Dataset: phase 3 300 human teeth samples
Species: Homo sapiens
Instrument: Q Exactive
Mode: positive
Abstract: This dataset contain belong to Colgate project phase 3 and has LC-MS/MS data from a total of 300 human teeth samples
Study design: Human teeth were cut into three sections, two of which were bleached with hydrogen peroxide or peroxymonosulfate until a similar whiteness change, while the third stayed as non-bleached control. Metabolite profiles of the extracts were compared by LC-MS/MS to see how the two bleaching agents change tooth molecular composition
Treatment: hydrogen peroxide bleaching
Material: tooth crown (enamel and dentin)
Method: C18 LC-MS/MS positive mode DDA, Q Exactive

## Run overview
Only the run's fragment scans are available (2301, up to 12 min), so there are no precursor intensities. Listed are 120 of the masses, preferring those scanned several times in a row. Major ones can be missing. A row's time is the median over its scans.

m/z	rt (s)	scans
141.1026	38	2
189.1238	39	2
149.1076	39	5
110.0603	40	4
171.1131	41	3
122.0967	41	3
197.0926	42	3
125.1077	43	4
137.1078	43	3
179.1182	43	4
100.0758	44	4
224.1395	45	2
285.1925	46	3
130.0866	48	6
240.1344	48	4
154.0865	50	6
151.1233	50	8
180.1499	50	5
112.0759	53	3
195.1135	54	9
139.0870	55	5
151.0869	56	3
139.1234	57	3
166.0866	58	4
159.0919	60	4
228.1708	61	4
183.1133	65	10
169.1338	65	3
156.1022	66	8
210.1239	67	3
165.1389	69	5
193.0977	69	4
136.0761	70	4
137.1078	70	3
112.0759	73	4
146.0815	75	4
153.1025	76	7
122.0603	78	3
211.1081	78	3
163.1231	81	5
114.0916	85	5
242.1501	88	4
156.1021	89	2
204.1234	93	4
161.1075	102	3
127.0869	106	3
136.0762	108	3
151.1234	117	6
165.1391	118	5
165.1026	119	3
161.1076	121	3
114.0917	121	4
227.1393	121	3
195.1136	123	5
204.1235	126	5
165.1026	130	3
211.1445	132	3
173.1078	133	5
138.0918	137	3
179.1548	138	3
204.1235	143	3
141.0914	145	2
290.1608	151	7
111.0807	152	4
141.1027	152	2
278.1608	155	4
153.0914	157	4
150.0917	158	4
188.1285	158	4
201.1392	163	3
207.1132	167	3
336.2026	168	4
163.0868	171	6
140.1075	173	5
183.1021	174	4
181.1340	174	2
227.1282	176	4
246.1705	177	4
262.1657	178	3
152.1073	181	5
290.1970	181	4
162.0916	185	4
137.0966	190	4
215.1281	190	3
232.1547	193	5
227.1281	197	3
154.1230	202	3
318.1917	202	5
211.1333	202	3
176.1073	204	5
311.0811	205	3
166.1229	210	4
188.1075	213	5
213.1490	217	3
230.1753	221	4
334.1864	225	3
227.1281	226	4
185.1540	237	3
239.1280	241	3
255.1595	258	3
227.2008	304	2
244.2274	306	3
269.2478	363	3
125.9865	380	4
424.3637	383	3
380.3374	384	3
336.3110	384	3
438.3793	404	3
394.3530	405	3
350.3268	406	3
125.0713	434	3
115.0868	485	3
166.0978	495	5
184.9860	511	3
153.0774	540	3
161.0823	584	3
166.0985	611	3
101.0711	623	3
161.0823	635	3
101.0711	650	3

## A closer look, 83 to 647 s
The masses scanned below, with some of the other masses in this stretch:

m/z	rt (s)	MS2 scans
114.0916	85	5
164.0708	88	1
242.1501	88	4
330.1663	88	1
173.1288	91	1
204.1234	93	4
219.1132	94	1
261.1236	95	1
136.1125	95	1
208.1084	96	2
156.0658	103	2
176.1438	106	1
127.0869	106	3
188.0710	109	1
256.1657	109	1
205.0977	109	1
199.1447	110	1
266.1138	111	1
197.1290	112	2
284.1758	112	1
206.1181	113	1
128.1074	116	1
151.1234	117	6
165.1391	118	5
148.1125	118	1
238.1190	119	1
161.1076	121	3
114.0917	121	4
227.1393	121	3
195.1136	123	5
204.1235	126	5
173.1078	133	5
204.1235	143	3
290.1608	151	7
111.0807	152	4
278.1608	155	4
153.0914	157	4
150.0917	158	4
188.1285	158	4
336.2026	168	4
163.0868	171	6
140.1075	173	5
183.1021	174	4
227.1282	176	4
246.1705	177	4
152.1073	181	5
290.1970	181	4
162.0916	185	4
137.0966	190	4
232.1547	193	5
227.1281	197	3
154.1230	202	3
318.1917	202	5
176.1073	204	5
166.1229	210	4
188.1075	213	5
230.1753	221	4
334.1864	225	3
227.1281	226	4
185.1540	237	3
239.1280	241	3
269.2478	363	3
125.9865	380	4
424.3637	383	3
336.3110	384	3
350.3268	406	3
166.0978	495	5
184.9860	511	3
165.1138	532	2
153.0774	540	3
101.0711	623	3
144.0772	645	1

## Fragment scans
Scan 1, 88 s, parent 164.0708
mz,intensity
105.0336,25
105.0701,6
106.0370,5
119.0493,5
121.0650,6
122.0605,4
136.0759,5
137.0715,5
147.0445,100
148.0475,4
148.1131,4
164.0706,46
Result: The ion is C9H10NO2+. (p = 1.00).
Peaks:
- m/z 105.0336 C7H5O+ (C2H5NO lost)
- m/z 105.0701 C8H9+ (CHNO2 lost)
- m/z 119.0493 C8H7O+ (CH3NO lost)
- m/z 121.0650 C8H9O+ (HNCO lost)
- m/z 122.0605 C7H8NO+ (C2H2O lost)
- m/z 136.0759 C8H10NO+ (CO lost)
- m/z 147.0445 C9H7O2+ (NH3 lost)
- m/z 164.0706 precursor

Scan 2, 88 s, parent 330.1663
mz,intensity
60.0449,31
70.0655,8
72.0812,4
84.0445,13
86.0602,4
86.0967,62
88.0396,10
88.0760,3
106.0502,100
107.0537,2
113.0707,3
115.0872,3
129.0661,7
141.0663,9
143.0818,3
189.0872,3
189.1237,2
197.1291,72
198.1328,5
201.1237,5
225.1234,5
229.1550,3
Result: The ion is C14H24N3O6+. (p = 1.00). Class: Carboxylic acids and derivatives.
Possible structures (probability):
- Glu-Leu-Ser, CC(C)CC(NC(=O)C(N)CCC(=O)O)C(=O)NC(CO)C(=O)O as [M+H-H2O]+, p=0.12
- CC(C)CC(NC(=O)C1CCC(=O)N1)C(=O)NC(CO)C(=O)O as [M+H]+ (in silico), p=0.07
- Glu-Ile-Ser, CCC(C)C(NC(=O)C(N)CCC(=O)O)C(=O)NC(CO)C(=O)O as [M+H-H2O]+, p=0.04
- none of these, p=0.77
Peaks:
- m/z 60.0449 C2H6NO+
- m/z 70.0655 C4H8N+
- m/z 72.0812 C4H10N+
- m/z 84.0445 C4H6NO+
- m/z 86.0602 C4H8NO+
- m/z 86.0967 C5H12N+
- m/z 88.0396 C3H6NO2+
- m/z 106.0502 C3H8NO3+
- m/z 129.0661 C5H9N2O2+
- m/z 141.0663 C6H9N2O2+
- m/z 197.1291 C10H17N2O2+
- m/z 201.1237 C9H17N2O3+
- m/z 225.1234 C11H17N2O3+

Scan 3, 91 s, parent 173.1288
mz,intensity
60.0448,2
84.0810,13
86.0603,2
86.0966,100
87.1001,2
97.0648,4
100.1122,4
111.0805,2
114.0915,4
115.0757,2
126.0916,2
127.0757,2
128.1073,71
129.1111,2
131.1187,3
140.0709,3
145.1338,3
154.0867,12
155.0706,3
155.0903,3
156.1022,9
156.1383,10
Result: The ion is C8H17N2O2+. (p = 1.00). Class: Carboxylic acids and derivatives.
Possible structures for C8H16N2O2 [M+H]+ (probability):
- N-(5-formamidopentyl)acetamide, CC(=O)NCCCCCNC=O (in silico), p=0.11
- 2-acetamido-4-methylpentanamide, CC(=O)NC(CC(C)C)C(N)=O, p=0.04
- none of these, p=0.85
Peaks:
- m/z 84.0810 C5H10N+ (C3H7NO2 lost)
- m/z 86.0966 C5H12N+ (C3H5NO2 lost)
- m/z 97.0648 C6H9O+ (C2H8N2O lost)
- m/z 100.1122 C6H14N+ (C2H3NO2 lost)
- m/z 128.1073 C7H14NO+ (CH3NO lost)
- m/z 156.1022 C8H14NO2+ (NH3 lost)

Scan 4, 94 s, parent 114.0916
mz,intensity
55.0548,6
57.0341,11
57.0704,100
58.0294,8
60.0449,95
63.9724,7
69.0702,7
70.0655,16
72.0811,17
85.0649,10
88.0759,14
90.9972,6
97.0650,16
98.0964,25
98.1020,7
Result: The ion is C6H12NO+. (p = 1.00).
Peaks:
- m/z 55.0548 C4H7+ (C2H5NO lost)
- m/z 57.0341 C3H5O+ (C3H7N lost)
- m/z 57.0704 C4H9+ (C2H3NO lost)
- m/z 58.0294 C2H4NO+ (C4H8 lost)
- m/z 60.0449 C2H6NO+ (C4H6 lost)
- m/z 69.0702 C5H9+ (CH3NO lost)
- m/z 70.0655 C4H8N+ (C2H4O lost)
- m/z 72.0811 C4H10N+ (C2H2O lost)
- m/z 85.0649 C5H9O+ (CH3N lost)
- m/z 88.0759 C4H10NO+ (C2H2 lost)
- m/z 97.0650 C6H9O+ (NH3 lost)

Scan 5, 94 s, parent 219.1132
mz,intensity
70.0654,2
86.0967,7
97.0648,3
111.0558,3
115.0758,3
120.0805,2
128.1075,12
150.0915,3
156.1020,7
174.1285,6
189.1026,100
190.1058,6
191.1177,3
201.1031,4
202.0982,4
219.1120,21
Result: Ion C12H15N2O2+, likely [M+H]+ of C12H14N2O2; structure open. (p = 0.78).
Peaks:
- m/z 189.1026 C11H13N2O+ (CH2O lost)
- m/z 201.1031 C12H13N2O+ (H2O lost)
- m/z 219.1120 precursor

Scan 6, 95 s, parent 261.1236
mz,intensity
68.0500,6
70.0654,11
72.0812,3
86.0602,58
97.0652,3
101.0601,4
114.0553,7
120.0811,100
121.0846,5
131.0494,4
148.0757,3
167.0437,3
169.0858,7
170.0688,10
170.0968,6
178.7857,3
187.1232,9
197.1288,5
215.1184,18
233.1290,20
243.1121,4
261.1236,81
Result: Level 3: C14H16N2O3 | [M+H]+ | cyclo(-L-Phe-D-6-Hyp) or isomer | O=C1C(Cc2ccccc2)NC(=O)C2(O)CCCN12 The isomer cyclo(Phe-4-Hyp) (O=C1NC(Cc2ccccc2)C(=O)N2CC(O)CC12) fits about as well. Compound class: Organic acids and derivatives / Carboxylic acids and derivatives.
Peaks:
- m/z 68.0500 C4H6N+
- m/z 70.0654 C4H8N+
- m/z 86.0602 C4H8NO+
- m/z 114.0553 C5H8NO2+
- m/z 120.0811 C8H10N+
- m/z 131.0494 C9H7O+
- m/z 148.0757 C9H10NO+
- m/z 170.0968 C12H12N+ (C2H5NO3 lost)
- m/z 187.1232 C12H15N2+ (C2H2O3 lost)
- m/z 215.1184 C13H15N2O+ (CH2O2 lost)
- m/z 261.1236 precursor

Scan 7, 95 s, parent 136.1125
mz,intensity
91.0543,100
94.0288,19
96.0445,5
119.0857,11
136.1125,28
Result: The ion is C9H14N+. (p = 1.00). Class: Benzene and substituted derivatives.
Peaks:
- m/z 91.0543 C7H7+ (C2H7N lost)
- m/z 119.0857 C9H11+ (NH3 lost)
- m/z 136.1125 precursor

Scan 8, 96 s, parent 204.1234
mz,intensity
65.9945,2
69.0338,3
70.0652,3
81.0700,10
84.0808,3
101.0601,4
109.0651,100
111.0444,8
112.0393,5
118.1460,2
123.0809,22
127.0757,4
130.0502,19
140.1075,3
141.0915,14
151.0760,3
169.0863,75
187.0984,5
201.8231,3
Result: The ion is C9H18NO4+. (p = 1.00). Class: Lactones.
Peaks:
- m/z 81.0700 C6H9+
- m/z 101.0601 C5H9O2+
- m/z 109.0651 C7H9O+
- m/z 111.0444 C6H7O2+
- m/z 123.0809 C8H11O+
- m/z 141.0915 C8H13O2+ (CH5NO2 lost)
- m/z 169.0863 C9H13O3+ (H2O + NH3 lost)

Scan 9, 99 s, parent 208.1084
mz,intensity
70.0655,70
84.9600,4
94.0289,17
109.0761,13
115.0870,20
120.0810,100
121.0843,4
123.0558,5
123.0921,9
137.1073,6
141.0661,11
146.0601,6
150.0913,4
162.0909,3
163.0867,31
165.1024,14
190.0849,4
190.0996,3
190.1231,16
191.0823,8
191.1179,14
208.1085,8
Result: Ion C10H14N3O2+, likely [M+H]+ of C10H13N3O2; structure open. (p = 0.85).
Peaks:
- m/z 70.0655 C4H8N+
- m/z 94.0289 C5H4NO+
- m/z 109.0761 C6H9N2+ (C4H5NO2 lost)
- m/z 115.0870 C5H11N2O+ (C5H3NO lost)
- m/z 120.0810 C8H10N+ (C2H4N2O2 lost)
- m/z 123.0558 C6H7N2O+ (C4H7NO lost)
- m/z 123.0921 C7H11N2+ (C3H3NO2 lost)
- m/z 137.1073 C8H13N2+ (C2HNO2 lost)
- m/z 141.0661 C6H9N2O2+ (C4H5N lost)
- m/z 146.0601 C9H8NO+ (CH6N2O lost)
- m/z 163.0867 C9H11N2O+ (CH3NO lost)
- m/z 165.1024 C9H13N2O+ (HNCO lost)
- m/z 191.0823 C10H11N2O2+ (NH3 lost)
- m/z 208.1085 precursor

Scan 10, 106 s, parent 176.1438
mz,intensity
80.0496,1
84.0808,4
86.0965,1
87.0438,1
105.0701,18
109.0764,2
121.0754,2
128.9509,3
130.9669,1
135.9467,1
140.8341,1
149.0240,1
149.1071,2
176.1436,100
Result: The ion is C12H18N+. (p = 1.00).
Peaks:
- m/z 80.0496 C5H6N+ (C7H12 lost)
- m/z 84.0808 C5H10N+ (C7H8 lost)
- m/z 86.0965 C5H12N+ (C7H6 lost)
- m/z 105.0701 C8H9+ (C4H9N lost)
- m/z 176.1436 precursor

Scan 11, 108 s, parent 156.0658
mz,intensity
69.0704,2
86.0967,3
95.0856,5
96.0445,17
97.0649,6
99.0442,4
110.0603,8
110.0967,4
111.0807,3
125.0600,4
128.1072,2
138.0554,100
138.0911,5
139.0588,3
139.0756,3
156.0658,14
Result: Ion C7H10NO3+, likely [M+H]+ of C7H9NO3; structure open. (p = 0.97).
Possible structures for C7H9NO3 [M+H]+ (probability):
- 3-(5-oxo-1,2-dihydropyrrol-4-yl)propanoic acid, O=C(O)CCC1=CCNC1=O, p=0.21
- 3-(5-methyl-1,3-oxazol-4-yl)propanoic acid, Cc1ocnc1CCC(=O)O, p=0.05
- none of these, p=0.74
Peaks:
- m/z 96.0445 C5H6NO+ (C2H4O2 lost)
- m/z 97.0649 C6H9O+ (CHNO2 lost)
- m/z 110.0603 C6H8NO+ (CH2O2 lost)
- m/z 138.0554 C7H8NO2+ (H2O lost)
- m/z 156.0658 precursor

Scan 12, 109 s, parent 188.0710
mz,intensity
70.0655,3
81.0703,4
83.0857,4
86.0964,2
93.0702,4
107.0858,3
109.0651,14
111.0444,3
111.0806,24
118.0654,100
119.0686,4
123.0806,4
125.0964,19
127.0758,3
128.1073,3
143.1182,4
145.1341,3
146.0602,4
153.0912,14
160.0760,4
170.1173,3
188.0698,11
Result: The ion is C11H10NO2+. (p = 0.93).
Peaks:
- m/z 118.0654 C8H8N+ (C3H2O2 lost)
- m/z 188.0698 precursor

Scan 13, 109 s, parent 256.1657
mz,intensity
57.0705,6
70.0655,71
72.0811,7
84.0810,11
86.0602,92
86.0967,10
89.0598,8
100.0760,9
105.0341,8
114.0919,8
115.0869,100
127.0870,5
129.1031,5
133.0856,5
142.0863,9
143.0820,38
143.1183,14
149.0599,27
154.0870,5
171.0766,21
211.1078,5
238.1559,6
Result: Best ion formula, uncertain: C12H22N3O3+. (p = 0.82). Class: Carboxylic acids and derivatives.
Peaks:
- m/z 57.0705 C4H9+
- m/z 70.0655 C4H8N+
- m/z 72.0811 C4H10N+
- m/z 84.0810 C5H10N+
- m/z 86.0602 C4H8NO+
- m/z 86.0967 C5H12N+
- m/z 100.0760 C5H10NO+
- m/z 105.0341 C7H5O+
- m/z 114.0919 C6H12NO+
- m/z 115.0869 C5H11N2O+
- m/z 127.0870 C6H11N2O+
- m/z 129.1031 C6H13N2O+
- m/z 142.0863 C7H12NO2+
- m/z 143.0820 C6H11N2O2+
- m/z 143.1183 C7H15N2O+
- m/z 149.0599 C9H9O2+
- m/z 154.0870 C8H12NO2+
- m/z 171.0766 C7H11N2O3+ (C5H11N lost)
- m/z 211.1078 C10H15N2O3+ (C2H7N lost)
- m/z 238.1559 C12H20N3O2+ (H2O lost)

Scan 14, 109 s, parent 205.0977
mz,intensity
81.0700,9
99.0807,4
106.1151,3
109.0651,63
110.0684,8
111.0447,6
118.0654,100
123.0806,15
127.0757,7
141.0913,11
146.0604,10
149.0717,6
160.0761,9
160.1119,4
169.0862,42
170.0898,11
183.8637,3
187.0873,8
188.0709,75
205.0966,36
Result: The ion is C11H13N2O2+. (p = 1.00).
Peaks:
- m/z 81.0700 C6H9+
- m/z 109.0651 C7H9O+ (C4H4N2O lost)
- m/z 111.0447 C6H7O2+ (C5H6N2 lost)
- m/z 118.0654 C8H8N+ (C3H5NO2 lost)
- m/z 123.0806 C8H11O+ (C3H2N2O lost)
- m/z 127.0757 C7H11O2+ (C4H2N2 lost)
- m/z 146.0604 C9H8NO+ (C2H5NO lost)
- m/z 149.0717 C8H9N2O+ (C3H4O lost)
- m/z 160.0761 C10H10NO+ (CH3NO lost)
- m/z 187.0873 C11H11N2O+ (H2O lost)
- m/z 188.0709 C11H10NO2+ (NH3 lost)
- m/z 205.0966 precursor

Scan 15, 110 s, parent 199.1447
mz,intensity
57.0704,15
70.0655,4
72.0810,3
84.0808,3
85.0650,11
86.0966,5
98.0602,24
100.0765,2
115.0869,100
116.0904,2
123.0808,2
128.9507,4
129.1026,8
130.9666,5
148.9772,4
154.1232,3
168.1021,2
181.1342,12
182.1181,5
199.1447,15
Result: The ion is C10H19N2O2+. (p = 0.98).
Peaks:
- m/z 57.0704 C4H9+
- m/z 85.0650 C5H9O+
- m/z 86.0966 C5H12N+
- m/z 98.0602 C5H8NO+
- m/z 115.0869 C5H11N2O+ (C5H8O lost)
- m/z 129.1026 C6H13N2O+ (C4H6O lost)
- m/z 181.1342 C10H17N2O+ (H2O lost)
- m/z 182.1181 C10H16NO2+ (NH3 lost)
- m/z 199.1447 precursor

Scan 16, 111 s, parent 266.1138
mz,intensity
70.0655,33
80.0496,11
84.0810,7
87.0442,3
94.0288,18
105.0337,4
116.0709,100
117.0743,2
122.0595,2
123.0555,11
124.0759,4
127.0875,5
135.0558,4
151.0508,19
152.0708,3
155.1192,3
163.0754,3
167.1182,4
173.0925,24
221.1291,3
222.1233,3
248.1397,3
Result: Ion C12H16N3O4+, likely [M+H]+ of C12H15N3O4; structure open. (p = 0.99). Class: Carboxylic acids and derivatives.
Possible structures for C12H15N3O4 [M+H]+ (probability):
- O=C(NCC(=O)N1CCCC1C(=O)O)c1ccc[nH]1 (in silico), p=0.21
- none of these, p=0.79
Peaks:
- m/z 70.0655 C4H8N+
- m/z 80.0496 C5H6N+
- m/z 84.0810 C5H10N+
- m/z 94.0288 C5H4NO+
- m/z 105.0337 C7H5O+
- m/z 116.0709 C5H10NO2+
- m/z 123.0555 C6H7N2O+
- m/z 127.0875 C6H11N2O+
- m/z 151.0508 C7H7N2O2+
- m/z 167.1182 C9H15N2O+ (C3HNO3 lost)
- m/z 173.0925 C7H13N2O3+ (C5H3NO lost)

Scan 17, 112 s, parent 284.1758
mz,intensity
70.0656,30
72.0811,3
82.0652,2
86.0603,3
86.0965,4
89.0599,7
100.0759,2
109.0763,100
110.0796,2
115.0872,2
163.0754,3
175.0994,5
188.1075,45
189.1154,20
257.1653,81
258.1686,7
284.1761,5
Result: The ion is C17H22N3O+. (p = 0.96).
Peaks:
- m/z 70.0656 C4H8N+
- m/z 109.0763 C6H9N2+
- m/z 188.1075 C12H14NO+ (C5H8N2 lost)
- m/z 189.1154 C12H15NO+•
- m/z 257.1653 C16H21N2O+ (HCN lost)
- m/z 284.1761 precursor

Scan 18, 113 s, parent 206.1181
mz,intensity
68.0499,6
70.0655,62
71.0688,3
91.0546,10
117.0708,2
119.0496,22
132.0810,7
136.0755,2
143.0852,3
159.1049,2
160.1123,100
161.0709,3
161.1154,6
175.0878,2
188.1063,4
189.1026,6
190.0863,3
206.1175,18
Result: Ion C12H16NO2+, likely [M+H]+ of C12H15NO2; structure open. (p = 0.98).
Possible structures for C12H15NO2 [M+H]+ (probability):
- (3-methylphenyl) pyrrolidine-2-carboxylate, Cc1cccc(OC(=O)C2CCCN2)c1, p=0.05
- O=C(C1CCCN1)C(O)c1ccccc1 (in silico), p=0.05
- none of these, p=0.90
Peaks:
- m/z 68.0499 C4H6N+
- m/z 70.0655 C4H8N+
- m/z 91.0546 C7H7+
- m/z 119.0496 C8H7O+ (C4H9NO lost)
- m/z 132.0810 C9H10N+ (C3H6O2 lost)
- m/z 160.1123 C11H14N+ (CH2O2 lost)
- m/z 206.1175 precursor

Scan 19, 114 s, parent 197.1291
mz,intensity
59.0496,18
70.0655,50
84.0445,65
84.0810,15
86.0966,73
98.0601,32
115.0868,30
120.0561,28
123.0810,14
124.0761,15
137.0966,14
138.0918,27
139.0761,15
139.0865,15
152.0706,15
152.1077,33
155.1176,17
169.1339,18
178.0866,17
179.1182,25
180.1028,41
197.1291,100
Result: The ion is C10H17N2O2+. (p = 0.98).
Peaks:
- m/z 59.0496 C3H7O+
- m/z 70.0655 C4H8N+
- m/z 84.0445 C4H6NO+
- m/z 84.0810 C5H10N+
- m/z 86.0966 C5H12N+
- m/z 98.0601 C5H8NO+ (C5H9NO lost)
- m/z 115.0868 C5H11N2O+ (C5H6O lost)
- m/z 123.0810 C8H11O+ (C2H6N2O lost)
- m/z 124.0761 C7H10NO+ (C3H7NO lost)
- m/z 137.0966 C9H13O+ (CH4N2O lost)
- m/z 138.0918 C8H12NO+ (C2H5NO lost)
- m/z 139.0761 C8H11O2+ (C2H6N2 lost)
- m/z 139.0865 C7H11N2O+ (C3H6O lost)
- m/z 152.0706 C8H10NO2+ (C2H7N lost)
- m/z 152.1077 C9H14NO+ (CH3NO lost)
- m/z 155.1176 C8H15N2O+ (C2H2O lost)
- m/z 169.1339 C9H17N2O+ (CO lost)
- m/z 179.1182 C10H15N2O+ (H2O lost)
- m/z 180.1028 C10H14NO2+ (NH3 lost)
- m/z 197.1291 precursor

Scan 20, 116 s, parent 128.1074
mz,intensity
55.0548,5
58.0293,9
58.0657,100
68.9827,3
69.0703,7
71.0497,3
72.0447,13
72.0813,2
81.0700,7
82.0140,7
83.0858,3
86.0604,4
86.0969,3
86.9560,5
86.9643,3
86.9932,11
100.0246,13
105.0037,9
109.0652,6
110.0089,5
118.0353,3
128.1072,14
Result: The ion is C7H14NO+. (p = 0.96).
Peaks:
- m/z 55.0548 C4H7+ (C3H7NO lost)
- m/z 58.0293 C2H4NO+ (C5H10 lost)
- m/z 58.0657 C3H8N+ (C4H6O lost)
- m/z 69.0703 C5H9+ (C2H5NO lost)
- m/z 72.0447 C3H6NO+ (C4H8 lost)
- m/z 81.0700 C6H9+ (CH5NO lost)
- m/z 128.1072 precursor

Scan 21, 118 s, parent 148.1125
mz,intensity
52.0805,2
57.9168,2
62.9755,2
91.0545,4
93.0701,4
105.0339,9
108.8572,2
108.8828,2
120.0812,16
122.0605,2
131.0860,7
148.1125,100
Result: The ion is C10H14N+. (p = 0.93).
Possible structures for C10H13N [M+H]+ (probability):
- 1-Aminotetralin, NC1CCCc2ccccc21, p=0.19
- none of these, p=0.81
Peaks:
- m/z 91.0545 C7H7+ (C3H7N lost)
- m/z 93.0701 C7H9+ (C3H5N lost)
- m/z 120.0812 C8H10N+ (C2H4 lost)
- m/z 131.0860 C10H11+ (NH3 lost)
- m/z 148.1125 precursor

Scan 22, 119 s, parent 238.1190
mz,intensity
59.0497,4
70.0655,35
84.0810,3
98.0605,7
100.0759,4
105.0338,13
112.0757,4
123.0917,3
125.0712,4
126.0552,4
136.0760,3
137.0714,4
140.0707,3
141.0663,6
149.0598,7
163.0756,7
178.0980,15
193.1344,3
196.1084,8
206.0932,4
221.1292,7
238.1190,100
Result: The ion is C11H16N3O3+. (p = 0.97).
Peaks:
- m/z 59.0497 C3H7O+
- m/z 70.0655 C4H8N+
- m/z 84.0810 C5H10N+
- m/z 98.0605 C5H8NO+
- m/z 100.0759 C5H10NO+
- m/z 105.0338 C7H5O+
- m/z 112.0757 C6H10NO+
- m/z 123.0917 C7H11N2+
- m/z 125.0712 C6H9N2O+
- m/z 126.0552 C6H8NO2+
- m/z 136.0760 C8H10NO+
- m/z 137.0714 C7H9N2O+
- m/z 140.0707 C7H10NO2+ (C4H6N2O lost)
- m/z 141.0663 C6H9N2O2+ (C5H7NO lost)
- m/z 149.0598 C9H9O2+ (C2H7N3O lost)
- m/z 163.0756 C10H11O2+ (CH5N3O lost)
- m/z 178.0980 C9H12N3O+ (C2H4O2 lost)
- m/z 196.1084 C9H14N3O2+ (C2H2O lost)
- m/z 206.0932 C10H12N3O2+ (CH4O lost)
- m/z 238.1190 precursor

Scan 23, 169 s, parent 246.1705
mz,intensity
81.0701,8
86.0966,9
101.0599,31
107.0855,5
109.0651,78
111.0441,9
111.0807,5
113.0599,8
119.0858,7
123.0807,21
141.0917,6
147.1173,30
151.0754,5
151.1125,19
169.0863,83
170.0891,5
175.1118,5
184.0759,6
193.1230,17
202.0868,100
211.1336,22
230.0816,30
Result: Ion C12H24NO4+, likely [M+NH4]+ of C12H20O4; structure open. (p = 0.95).
Peaks:
- m/z 81.0701 C6H9+
- m/z 101.0599 C5H9O2+
- m/z 107.0855 C8H11+
- m/z 109.0651 C7H9O+
- m/z 111.0441 C6H7O2+
- m/z 111.0807 C7H11O+
- m/z 113.0599 C6H9O2+
- m/z 119.0858 C9H11+
- m/z 123.0807 C8H11O+
- m/z 141.0917 C8H13O2+
- m/z 147.1173 C11H15+
- m/z 151.0754 C9H11O2+
- m/z 151.1125 C10H15O+
- m/z 169.0863 C9H13O3+
- m/z 175.1118 C12H15O+
- m/z 193.1230 C12H17O2+ (2 H2O + NH3 lost)
- m/z 211.1336 C12H19O3+ (H2O + NH3 lost)

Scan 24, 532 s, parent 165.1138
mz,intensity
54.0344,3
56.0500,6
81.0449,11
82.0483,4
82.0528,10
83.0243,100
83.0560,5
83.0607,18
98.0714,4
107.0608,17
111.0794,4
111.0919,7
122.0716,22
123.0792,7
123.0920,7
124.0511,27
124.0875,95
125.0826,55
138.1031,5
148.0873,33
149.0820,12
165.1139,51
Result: The ion is C8H13N4+. (p = 1.00).
Peaks:
- m/z 56.0500 C3H6N+
- m/z 81.0449 C4H5N2+ (C4H8N2 lost)
- m/z 83.0607 C4H7N2+ (C4H6N2 lost)
- m/z 98.0714 C4H8N3+ (C4H5N lost)
- m/z 107.0608 C6H7N2+ (C2H6N2 lost)
- m/z 111.0919 C6H11N2+ (C2H2N2 lost)
- m/z 122.0716 C6H8N3+ (C2H5N lost)
- m/z 123.0920 C7H11N2+ (CH2N2 lost)
- m/z 124.0875 C6H10N3+ (C2H3N lost)
- m/z 125.0826 C5H9N4+ (C3H4 lost)
- m/z 138.1031 C7H12N3+ (HCN lost)
- m/z 148.0873 C8H10N3+ (NH3 lost)
- m/z 149.0820 C7H9N4+ (CH4 lost)
- m/z 165.1139 precursor

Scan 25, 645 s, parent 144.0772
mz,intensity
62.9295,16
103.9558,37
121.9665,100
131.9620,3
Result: Likely inorganic or metal-containing ion. (p = 0.80)

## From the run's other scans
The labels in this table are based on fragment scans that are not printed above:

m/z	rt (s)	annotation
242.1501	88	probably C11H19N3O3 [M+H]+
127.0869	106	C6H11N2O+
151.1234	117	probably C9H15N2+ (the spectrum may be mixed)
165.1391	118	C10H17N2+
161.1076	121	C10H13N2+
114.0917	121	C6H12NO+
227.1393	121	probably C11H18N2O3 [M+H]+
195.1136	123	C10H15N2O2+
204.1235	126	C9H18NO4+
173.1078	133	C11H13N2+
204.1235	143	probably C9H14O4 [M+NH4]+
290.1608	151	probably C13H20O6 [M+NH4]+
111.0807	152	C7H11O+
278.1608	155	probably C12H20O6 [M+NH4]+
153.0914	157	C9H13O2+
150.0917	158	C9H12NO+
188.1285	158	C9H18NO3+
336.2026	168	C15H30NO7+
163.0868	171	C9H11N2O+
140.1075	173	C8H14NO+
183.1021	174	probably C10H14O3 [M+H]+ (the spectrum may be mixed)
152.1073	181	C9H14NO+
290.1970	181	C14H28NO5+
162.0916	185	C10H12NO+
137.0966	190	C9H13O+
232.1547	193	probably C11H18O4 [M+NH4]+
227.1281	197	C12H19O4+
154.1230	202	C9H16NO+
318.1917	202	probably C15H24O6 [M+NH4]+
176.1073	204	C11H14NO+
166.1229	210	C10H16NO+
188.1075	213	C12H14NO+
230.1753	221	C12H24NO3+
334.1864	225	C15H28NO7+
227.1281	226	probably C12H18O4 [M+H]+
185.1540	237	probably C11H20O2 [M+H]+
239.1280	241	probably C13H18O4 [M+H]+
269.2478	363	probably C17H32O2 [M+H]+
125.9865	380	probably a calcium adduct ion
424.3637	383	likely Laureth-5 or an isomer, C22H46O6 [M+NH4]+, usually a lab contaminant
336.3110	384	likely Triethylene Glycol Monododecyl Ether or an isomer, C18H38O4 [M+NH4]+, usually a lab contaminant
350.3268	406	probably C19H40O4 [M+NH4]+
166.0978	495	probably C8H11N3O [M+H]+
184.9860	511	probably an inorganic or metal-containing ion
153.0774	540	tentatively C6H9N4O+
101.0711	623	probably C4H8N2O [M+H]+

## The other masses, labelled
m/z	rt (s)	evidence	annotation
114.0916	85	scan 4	C6H12NO+
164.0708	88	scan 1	C9H10NO2+
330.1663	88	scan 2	C14H24N3O6+
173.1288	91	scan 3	C8H17N2O2+
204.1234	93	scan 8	C9H18NO4+
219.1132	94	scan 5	probably C12H14N2O2 [M+H]+
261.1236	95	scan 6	tentatively cyclo(-L-Phe-D-6-Hyp) or an isomer, C14H16N2O3 [M+H]+
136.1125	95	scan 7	C9H14N+
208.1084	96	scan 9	probably C10H13N3O2 [M+H]+
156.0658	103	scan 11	probably C7H9NO3 [M+H]+
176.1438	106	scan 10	C12H18N+
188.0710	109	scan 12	C11H10NO2+
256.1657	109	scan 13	tentatively C12H22N3O3+
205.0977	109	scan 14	C11H13N2O2+
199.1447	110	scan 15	C10H19N2O2+
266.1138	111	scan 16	probably C12H15N3O4 [M+H]+
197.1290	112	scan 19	C10H17N2O2+
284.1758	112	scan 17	C17H22N3O+
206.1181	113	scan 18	probably C12H15NO2 [M+H]+
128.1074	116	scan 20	C7H14NO+
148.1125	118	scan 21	C10H14N+
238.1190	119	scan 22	C11H16N3O3+
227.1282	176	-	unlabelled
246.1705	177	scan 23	probably C12H20O4 [M+NH4]+
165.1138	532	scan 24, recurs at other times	C8H13N4+ (perhaps background, or a peak's tail)
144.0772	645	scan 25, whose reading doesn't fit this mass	unlabelled